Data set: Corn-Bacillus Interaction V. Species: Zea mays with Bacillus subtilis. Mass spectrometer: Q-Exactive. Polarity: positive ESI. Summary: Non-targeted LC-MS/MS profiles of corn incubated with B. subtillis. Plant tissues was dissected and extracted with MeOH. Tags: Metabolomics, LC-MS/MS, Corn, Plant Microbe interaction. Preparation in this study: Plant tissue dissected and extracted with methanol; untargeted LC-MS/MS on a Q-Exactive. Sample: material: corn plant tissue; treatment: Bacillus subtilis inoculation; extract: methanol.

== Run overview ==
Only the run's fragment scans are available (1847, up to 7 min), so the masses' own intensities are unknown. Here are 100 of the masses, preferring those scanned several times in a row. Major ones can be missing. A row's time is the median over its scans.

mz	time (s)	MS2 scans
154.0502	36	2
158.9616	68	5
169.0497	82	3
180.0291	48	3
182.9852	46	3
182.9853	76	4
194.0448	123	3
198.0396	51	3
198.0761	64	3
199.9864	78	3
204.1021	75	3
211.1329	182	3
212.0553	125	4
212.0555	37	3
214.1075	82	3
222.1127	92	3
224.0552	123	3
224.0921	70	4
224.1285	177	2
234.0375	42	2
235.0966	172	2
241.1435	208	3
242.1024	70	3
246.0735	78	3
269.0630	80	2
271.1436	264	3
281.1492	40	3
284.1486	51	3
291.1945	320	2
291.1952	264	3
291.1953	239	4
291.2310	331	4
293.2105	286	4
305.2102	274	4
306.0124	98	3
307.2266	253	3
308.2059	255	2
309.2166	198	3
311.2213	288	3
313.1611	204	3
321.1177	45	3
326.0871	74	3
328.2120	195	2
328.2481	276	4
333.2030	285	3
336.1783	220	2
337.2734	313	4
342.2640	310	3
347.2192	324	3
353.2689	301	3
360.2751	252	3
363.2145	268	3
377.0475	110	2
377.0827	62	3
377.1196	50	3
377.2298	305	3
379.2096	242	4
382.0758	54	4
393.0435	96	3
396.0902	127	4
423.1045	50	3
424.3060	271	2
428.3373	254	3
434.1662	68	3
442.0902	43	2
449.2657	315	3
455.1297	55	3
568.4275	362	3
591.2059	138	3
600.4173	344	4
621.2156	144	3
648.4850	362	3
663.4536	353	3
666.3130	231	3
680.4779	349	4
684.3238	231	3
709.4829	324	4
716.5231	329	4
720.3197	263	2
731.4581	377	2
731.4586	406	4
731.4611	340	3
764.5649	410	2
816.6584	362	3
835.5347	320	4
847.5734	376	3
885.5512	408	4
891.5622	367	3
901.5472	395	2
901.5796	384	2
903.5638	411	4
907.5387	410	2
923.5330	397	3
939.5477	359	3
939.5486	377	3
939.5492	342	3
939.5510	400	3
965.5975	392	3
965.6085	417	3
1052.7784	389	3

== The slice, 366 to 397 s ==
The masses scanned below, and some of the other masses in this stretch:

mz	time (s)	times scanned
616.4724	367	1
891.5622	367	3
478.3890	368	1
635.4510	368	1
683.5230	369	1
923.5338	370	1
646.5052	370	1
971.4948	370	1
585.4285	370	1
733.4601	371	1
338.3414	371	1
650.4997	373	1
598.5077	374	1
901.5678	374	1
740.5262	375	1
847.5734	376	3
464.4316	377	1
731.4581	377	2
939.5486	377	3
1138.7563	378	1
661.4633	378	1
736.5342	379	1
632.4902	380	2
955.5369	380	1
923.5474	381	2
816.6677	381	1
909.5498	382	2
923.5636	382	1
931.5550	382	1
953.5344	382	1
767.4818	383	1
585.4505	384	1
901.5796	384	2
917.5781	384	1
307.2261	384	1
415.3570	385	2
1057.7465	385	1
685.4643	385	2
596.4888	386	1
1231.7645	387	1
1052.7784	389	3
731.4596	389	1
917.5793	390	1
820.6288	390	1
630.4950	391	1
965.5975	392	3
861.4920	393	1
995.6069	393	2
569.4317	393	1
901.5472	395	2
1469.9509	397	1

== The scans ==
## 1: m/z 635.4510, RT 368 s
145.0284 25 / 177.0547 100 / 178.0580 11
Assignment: Assigned ions: 177.0547 C10H9O3+, 145.0284 C9H5O2+. Tentatively COc1cc(C=CC(=O)OCCCCCCCCCCCCCCCCCCCCCCCC(=O)OCC(O)CO)ccc1O or a related isomer (C37H62O8, [M+H]+). Class: Cinnamic acids and derivatives.
Ranked candidates for C37H62O8 [M+H]+:
- 24% COc1cc(C=CC(=O)OCCCCCCCCCCCCCCCCCCCCCCCC(=O)OCC(O)CO)ccc1O
- 3% COc1cc(C=CC(=O)OCC(O)COC(=O)CCCCCCCCCCCCCCCCCCCCCCCO)ccc1O (in silico)
- 73% none of these

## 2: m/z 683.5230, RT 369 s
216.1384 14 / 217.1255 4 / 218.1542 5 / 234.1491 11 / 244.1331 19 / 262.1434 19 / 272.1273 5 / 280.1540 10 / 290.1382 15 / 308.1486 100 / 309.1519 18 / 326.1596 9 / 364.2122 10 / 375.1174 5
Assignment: Peaks explained: 308.1486 C16H22NO5+, 262.1434 C15H20NO3+, 244.1331 C15H18NO2+. Best ion formula, uncertain: C38H71N2O8+.

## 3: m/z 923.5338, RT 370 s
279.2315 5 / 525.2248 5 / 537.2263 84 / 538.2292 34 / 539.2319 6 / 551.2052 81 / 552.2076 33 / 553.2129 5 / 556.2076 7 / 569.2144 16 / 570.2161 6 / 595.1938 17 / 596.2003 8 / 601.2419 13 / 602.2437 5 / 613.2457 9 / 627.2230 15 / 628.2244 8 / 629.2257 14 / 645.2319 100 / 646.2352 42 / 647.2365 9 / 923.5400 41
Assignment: Best ion formula, uncertain: C55H72N4NaO7+. This ion alone may not settle the call.

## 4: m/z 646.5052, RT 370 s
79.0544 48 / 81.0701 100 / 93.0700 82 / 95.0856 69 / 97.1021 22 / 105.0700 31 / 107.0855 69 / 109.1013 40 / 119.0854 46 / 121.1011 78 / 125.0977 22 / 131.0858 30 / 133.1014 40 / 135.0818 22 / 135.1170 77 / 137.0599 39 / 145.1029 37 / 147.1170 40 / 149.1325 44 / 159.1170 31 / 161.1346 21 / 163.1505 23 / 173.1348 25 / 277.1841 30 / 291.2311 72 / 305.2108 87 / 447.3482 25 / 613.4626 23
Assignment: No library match. Ranked ion formulas (unconfirmed): C39H68NO6+, score 0.51. If right, neutral C39H64O6, [M+NH4]+. Under C39H68NO6+: peaks explained: 305.2108 C19H29O3+, 121.1011 C9H13+, 93.0700 C7H9+, 81.0701 C6H9+.

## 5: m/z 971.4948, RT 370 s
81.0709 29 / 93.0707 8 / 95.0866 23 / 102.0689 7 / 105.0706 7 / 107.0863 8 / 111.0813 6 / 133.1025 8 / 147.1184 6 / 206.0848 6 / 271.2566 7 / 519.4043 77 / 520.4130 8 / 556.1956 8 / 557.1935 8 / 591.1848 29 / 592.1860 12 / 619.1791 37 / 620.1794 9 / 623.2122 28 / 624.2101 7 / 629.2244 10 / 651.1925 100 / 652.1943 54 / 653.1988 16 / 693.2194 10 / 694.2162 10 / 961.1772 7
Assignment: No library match. No formula scored well. By mass alone: 111.0813 C7H11O+, 107.0863 C8H11+, 105.0706 C8H9+, 93.0707 C7H9+, 81.0709 C6H9+.

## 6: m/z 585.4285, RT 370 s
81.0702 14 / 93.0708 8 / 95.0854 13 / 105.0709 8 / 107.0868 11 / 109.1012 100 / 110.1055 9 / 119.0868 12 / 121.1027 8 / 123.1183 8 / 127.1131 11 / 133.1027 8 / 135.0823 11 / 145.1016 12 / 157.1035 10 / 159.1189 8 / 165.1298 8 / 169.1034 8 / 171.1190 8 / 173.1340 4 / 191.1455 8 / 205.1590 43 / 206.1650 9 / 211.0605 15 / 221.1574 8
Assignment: Tentatively Antheraxanthin, CC(C=CC=C(C)C=CC1=C(C)CC(O)CC1(C)C)=CC=CC=C(C)C=CC=C(C)C=CC12OC1(C)CC(O)CC2(C)C or a related isomer (C40H56O3, [M+H]+). Class: Prenol lipids. This scan alone may not settle the call.

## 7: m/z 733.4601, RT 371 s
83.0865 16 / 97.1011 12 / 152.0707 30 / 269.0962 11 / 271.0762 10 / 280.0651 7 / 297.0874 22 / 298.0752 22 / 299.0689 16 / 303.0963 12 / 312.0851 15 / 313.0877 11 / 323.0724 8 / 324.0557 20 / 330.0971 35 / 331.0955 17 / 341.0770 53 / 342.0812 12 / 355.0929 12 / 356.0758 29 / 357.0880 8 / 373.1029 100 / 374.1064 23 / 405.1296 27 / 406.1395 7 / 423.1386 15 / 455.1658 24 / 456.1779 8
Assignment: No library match. No formula scored well. By mass alone: 97.1011 C7H13+, 83.0865 C6H11+.

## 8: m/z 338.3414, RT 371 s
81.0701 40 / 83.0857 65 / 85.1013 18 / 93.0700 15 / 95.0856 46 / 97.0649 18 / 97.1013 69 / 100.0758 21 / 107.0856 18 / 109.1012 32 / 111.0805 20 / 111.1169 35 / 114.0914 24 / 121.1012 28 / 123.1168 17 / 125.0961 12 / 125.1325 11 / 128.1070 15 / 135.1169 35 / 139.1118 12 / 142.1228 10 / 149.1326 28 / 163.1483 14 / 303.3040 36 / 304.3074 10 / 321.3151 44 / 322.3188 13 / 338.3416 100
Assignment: Peaks explained: 97.1013 C7H13+, 95.0856 C7H11+, 83.0857 C6H11+. Ion C22H44NO+, likely [M+H]+ of C22H43NO; structure open. Class: Fatty Acyls.

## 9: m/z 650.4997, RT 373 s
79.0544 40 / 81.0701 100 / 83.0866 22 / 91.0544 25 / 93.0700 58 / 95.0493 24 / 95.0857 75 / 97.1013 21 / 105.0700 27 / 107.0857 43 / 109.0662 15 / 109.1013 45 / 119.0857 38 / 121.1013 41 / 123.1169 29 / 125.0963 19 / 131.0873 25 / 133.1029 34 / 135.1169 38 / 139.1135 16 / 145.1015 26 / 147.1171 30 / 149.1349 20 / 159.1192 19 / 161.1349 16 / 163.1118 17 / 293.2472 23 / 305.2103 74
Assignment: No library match. Ranked ion formulas (unconfirmed): C38H68NO7+, score 0.57. If right, neutral C38H67NO7, [M+H]+. Under C38H68NO7+: peaks explained: 305.2103 C19H29O3+, 109.1013 C8H13+, 107.0857 C8H11+, 95.0857 C7H11+, 93.0700 C7H9+, 81.0701 C6H9+.

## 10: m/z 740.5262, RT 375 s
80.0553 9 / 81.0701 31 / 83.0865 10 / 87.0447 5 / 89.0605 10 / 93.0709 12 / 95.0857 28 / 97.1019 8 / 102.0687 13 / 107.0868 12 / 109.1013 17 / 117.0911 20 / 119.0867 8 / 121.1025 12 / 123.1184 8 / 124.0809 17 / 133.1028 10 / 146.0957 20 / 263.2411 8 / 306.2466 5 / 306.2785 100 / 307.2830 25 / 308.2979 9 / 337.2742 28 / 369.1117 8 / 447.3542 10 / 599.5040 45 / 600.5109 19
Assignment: Peaks explained: 599.5040 C39H67O4+, 337.2742 C21H37O3+, 306.2785 C20H36NO+, 81.0701 C6H9+. Fragments are those of a phosphatidylethanolamine. Mass fits PE 36:4, C41H74NO8P, as [M+H]+. Only the total of carbons and double bonds is known.

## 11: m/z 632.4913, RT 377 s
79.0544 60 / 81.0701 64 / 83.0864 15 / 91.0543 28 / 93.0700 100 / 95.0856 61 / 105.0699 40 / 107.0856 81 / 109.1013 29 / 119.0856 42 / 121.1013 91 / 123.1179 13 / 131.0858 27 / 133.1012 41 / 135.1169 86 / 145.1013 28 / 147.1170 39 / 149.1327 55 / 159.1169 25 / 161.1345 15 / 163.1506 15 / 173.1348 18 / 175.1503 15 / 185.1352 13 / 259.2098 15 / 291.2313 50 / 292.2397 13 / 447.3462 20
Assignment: Peaks explained: 121.1013 C9H13+, 93.0700 C7H9+. C38H66NO6+ fits the precursor's mass; [M+H]+ of C38H65NO6. Structure not assigned.

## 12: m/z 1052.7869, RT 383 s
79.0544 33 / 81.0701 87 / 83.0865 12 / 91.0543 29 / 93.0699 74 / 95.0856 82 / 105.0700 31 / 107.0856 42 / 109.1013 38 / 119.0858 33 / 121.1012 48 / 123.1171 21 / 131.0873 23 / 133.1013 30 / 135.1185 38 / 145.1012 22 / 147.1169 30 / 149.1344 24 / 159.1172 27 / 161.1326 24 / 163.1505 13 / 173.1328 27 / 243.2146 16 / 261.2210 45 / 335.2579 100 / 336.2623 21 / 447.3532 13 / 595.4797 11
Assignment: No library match. No formula scored well. By mass alone: 121.1012 C9H13+, 107.0856 C8H11+, 95.0856 C7H11+, 93.0699 C7H9+, 81.0701 C6H9+.

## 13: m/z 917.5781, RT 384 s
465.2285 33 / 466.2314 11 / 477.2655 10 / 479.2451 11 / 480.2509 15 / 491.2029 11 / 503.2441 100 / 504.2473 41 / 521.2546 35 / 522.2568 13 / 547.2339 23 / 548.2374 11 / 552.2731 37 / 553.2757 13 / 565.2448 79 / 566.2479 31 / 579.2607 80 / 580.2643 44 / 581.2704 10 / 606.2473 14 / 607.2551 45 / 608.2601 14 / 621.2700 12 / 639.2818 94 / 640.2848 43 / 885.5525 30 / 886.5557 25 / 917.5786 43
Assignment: Fragments: 639.2818 C36H39N4O7+, 579.2607 C34H35N4O5+. Best ion formula, uncertain: C56H77N4O7+.
Ranked candidates for C56H76N4O7 [M+H]+:
- 27% C=Cc1c(C)c2cc3nc(c4c5nc(cc6[nH]c(cc1[nH]2)c(C)c6CC)C(C)=C5C(=O)OC4(OC)C(=O)OC)C(CCC(=O)OCC=C(C)CCCC(C)CCCC(C)CCCC(C)C)C3C
- 4% C=Cc1c2[nH]c(c1C)C=C1N=C(C(=C(O)C(=O)OC)C3=NC(=CC4=NC(=C2)C(C)=C4CC)C(C)=C3C(=O)OC)C(CCC(=O)OCC=C(C)CCCC(C)CCCC(C)CCCC(C)C)C1C
- 69% none of these

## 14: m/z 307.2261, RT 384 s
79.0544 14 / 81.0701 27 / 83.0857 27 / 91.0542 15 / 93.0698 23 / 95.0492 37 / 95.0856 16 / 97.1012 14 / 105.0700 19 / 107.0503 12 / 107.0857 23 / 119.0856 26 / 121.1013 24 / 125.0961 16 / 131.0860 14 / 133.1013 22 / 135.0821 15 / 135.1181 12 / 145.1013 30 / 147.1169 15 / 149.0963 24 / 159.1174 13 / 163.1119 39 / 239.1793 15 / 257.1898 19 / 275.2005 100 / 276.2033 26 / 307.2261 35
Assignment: Peaks explained: 275.2005 C18H27O2+, 163.1119 C11H15O+, 145.1013 C11H13+, 95.0492 C6H7O+. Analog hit: FA 18:2;O3 | [M+H-2H2O]+ | delta +14.0157 | +CH2. That gives C19H31O3+. Probably one more CH2 (methylated form or homolog); the site is not known. Treat the relationship as a lead only.

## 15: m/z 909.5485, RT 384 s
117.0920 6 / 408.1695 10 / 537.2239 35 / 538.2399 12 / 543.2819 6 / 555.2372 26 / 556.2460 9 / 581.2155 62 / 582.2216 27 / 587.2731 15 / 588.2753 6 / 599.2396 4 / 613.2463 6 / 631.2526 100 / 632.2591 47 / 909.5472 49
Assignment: Best ion formula, uncertain: C55H74N4NaO6+. This ion alone may not settle the call.

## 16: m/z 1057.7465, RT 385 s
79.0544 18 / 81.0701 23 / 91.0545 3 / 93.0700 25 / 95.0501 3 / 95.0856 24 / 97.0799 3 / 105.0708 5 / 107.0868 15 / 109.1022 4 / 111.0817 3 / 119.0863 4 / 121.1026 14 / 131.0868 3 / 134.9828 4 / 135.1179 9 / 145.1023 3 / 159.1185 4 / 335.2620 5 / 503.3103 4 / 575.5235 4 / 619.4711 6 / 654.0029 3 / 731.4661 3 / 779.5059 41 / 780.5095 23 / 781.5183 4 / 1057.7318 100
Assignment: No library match. No formula scored well. By mass alone: 105.0708 C8H9+, 95.0856 C7H11+, 93.0700 C7H9+, 81.0701 C6H9+, 79.0544 C6H7+.

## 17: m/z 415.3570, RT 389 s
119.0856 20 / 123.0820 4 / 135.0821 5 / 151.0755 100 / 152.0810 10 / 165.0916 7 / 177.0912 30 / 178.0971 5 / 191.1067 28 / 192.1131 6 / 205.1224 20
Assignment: Fragments: 177.0912 C11H13O2+, 151.0755 C9H11O2+. Best ion formula, uncertain: C28H47O2+. Class: Prenol lipids.
Ranked candidates for C28H46O2 [M+H]+:
- 28% CC(C)=CCCC(C)CCCC(C)CCCC1(C)CCc2cc(O)c(C)c(C)c2O1
- 13% CC(C)=CCCC(C)CCCC(C)CCCC1(C)CCc2c(C)c(O)cc(C)c2O1
- 59% none of these

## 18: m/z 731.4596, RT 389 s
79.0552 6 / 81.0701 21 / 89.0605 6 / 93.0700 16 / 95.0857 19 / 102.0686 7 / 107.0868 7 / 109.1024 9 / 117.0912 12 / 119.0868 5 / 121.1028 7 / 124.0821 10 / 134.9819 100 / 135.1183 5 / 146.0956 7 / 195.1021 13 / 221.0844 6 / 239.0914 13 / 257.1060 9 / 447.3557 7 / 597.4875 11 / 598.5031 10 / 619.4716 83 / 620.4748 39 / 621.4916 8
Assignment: Ion C40H69NaO8P+, likely [M+Na]+ of C40H69O8P; structure open. Class: Glycerophospholipids. This scan alone may not settle the call.

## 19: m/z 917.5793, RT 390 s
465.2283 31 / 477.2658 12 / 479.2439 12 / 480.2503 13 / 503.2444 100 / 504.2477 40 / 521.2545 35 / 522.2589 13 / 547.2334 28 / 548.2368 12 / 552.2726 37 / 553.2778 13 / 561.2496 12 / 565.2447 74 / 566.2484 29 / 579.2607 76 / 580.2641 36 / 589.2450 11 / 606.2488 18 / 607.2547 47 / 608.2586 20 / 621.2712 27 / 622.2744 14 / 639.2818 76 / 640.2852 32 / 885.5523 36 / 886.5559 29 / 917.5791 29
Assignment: Peaks explained: 639.2818 C36H39N4O7+, 579.2607 C34H35N4O5+, 565.2447 C33H33N4O5+. Best ion formula, uncertain: C56H77N4O7+.
Ranked candidates for C56H76N4O7 [M+H]+:
- 26% C=Cc1c(C)c2cc3nc(c4c5nc(cc6[nH]c(cc1[nH]2)c(C)c6CC)C(C)=C5C(=O)OC4(OC)C(=O)OC)C(CCC(=O)OCC=C(C)CCCC(C)CCCC(C)CCCC(C)C)C3C
- 4% C=Cc1c2[nH]c(c1C)C=C1N=C(C(=C(O)C(=O)OC)C3=NC(=CC4=NC(=C2)C(C)=C4CC)C(C)=C3C(=O)OC)C(CCC(=O)OCC=C(C)CCCC(C)CCCC(C)CCCC(C)C)C1C
- 70% none of these

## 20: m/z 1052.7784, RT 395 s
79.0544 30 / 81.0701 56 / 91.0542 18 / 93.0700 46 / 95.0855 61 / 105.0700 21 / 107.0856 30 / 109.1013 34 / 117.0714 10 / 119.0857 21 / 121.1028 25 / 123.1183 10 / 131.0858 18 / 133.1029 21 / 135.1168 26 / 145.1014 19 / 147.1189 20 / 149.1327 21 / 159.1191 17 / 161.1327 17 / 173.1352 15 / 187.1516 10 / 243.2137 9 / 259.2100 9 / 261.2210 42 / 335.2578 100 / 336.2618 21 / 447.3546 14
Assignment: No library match. No formula scored well. By mass alone: 109.1013 C8H13+, 95.0855 C7H11+, 93.0700 C7H9+, 81.0701 C6H9+, 79.0544 C6H7+.

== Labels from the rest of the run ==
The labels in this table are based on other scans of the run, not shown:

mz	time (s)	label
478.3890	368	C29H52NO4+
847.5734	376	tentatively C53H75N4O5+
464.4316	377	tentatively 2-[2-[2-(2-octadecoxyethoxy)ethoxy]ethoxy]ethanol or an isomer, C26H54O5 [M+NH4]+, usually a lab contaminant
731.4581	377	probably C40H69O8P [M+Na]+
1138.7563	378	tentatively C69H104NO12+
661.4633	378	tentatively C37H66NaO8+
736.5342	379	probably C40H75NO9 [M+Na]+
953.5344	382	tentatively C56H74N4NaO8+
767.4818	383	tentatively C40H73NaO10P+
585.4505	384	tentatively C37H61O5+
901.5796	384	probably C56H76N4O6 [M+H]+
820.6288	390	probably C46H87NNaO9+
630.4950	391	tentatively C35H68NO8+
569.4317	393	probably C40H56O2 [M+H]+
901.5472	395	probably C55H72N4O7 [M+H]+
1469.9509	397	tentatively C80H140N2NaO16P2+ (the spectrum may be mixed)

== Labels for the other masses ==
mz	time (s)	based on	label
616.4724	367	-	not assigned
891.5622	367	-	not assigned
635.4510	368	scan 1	tentatively COc1cc(C=CC(=O)OCCCCCCCCCCCCCCCCCCCCCCCC(=O)OCC(O)CO)ccc1O or an isomer, C37H62O8 [M+H]+
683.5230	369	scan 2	tentatively C38H71N2O8+
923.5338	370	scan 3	tentatively C55H72N4NaO7+
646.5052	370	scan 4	not assigned
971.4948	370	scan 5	not assigned
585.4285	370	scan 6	tentatively Antheraxanthin or an isomer, C40H56O3 [M+H]+
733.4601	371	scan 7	not assigned
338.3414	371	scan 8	probably C22H43NO [M+H]+
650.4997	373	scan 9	not assigned
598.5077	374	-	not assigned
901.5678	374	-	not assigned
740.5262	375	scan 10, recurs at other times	PE 36:4, C41H74NO8P [M+H]+ (perhaps background, or a peak's tail)
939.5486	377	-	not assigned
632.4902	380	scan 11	probably C38H65NO6 [M+H]+
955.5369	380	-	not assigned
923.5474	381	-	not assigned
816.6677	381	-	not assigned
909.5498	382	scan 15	tentatively C55H74N4NaO6+
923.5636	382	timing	probably [M+Na]+ of the molecule that gives 901.5796 (C56H76N4O6)
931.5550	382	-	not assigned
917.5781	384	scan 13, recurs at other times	tentatively C56H77N4O7+ (perhaps background, or a peak's tail)
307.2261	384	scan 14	C19H31O3+
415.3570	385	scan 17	tentatively C28H47O2+
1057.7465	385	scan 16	not assigned
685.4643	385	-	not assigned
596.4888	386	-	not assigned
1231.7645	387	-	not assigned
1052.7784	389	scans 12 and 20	not assigned
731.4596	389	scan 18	probably C40H69O8P [M+Na]+
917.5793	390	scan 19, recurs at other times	tentatively C56H77N4O7+ (perhaps background, or a peak's tail)
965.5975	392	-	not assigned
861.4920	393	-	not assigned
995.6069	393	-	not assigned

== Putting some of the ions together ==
- At 384 s, 2 masses probably come from one molecule, C56H76N4O6: 901.5796 [M+H]+ and 923.5636 [M+Na]+.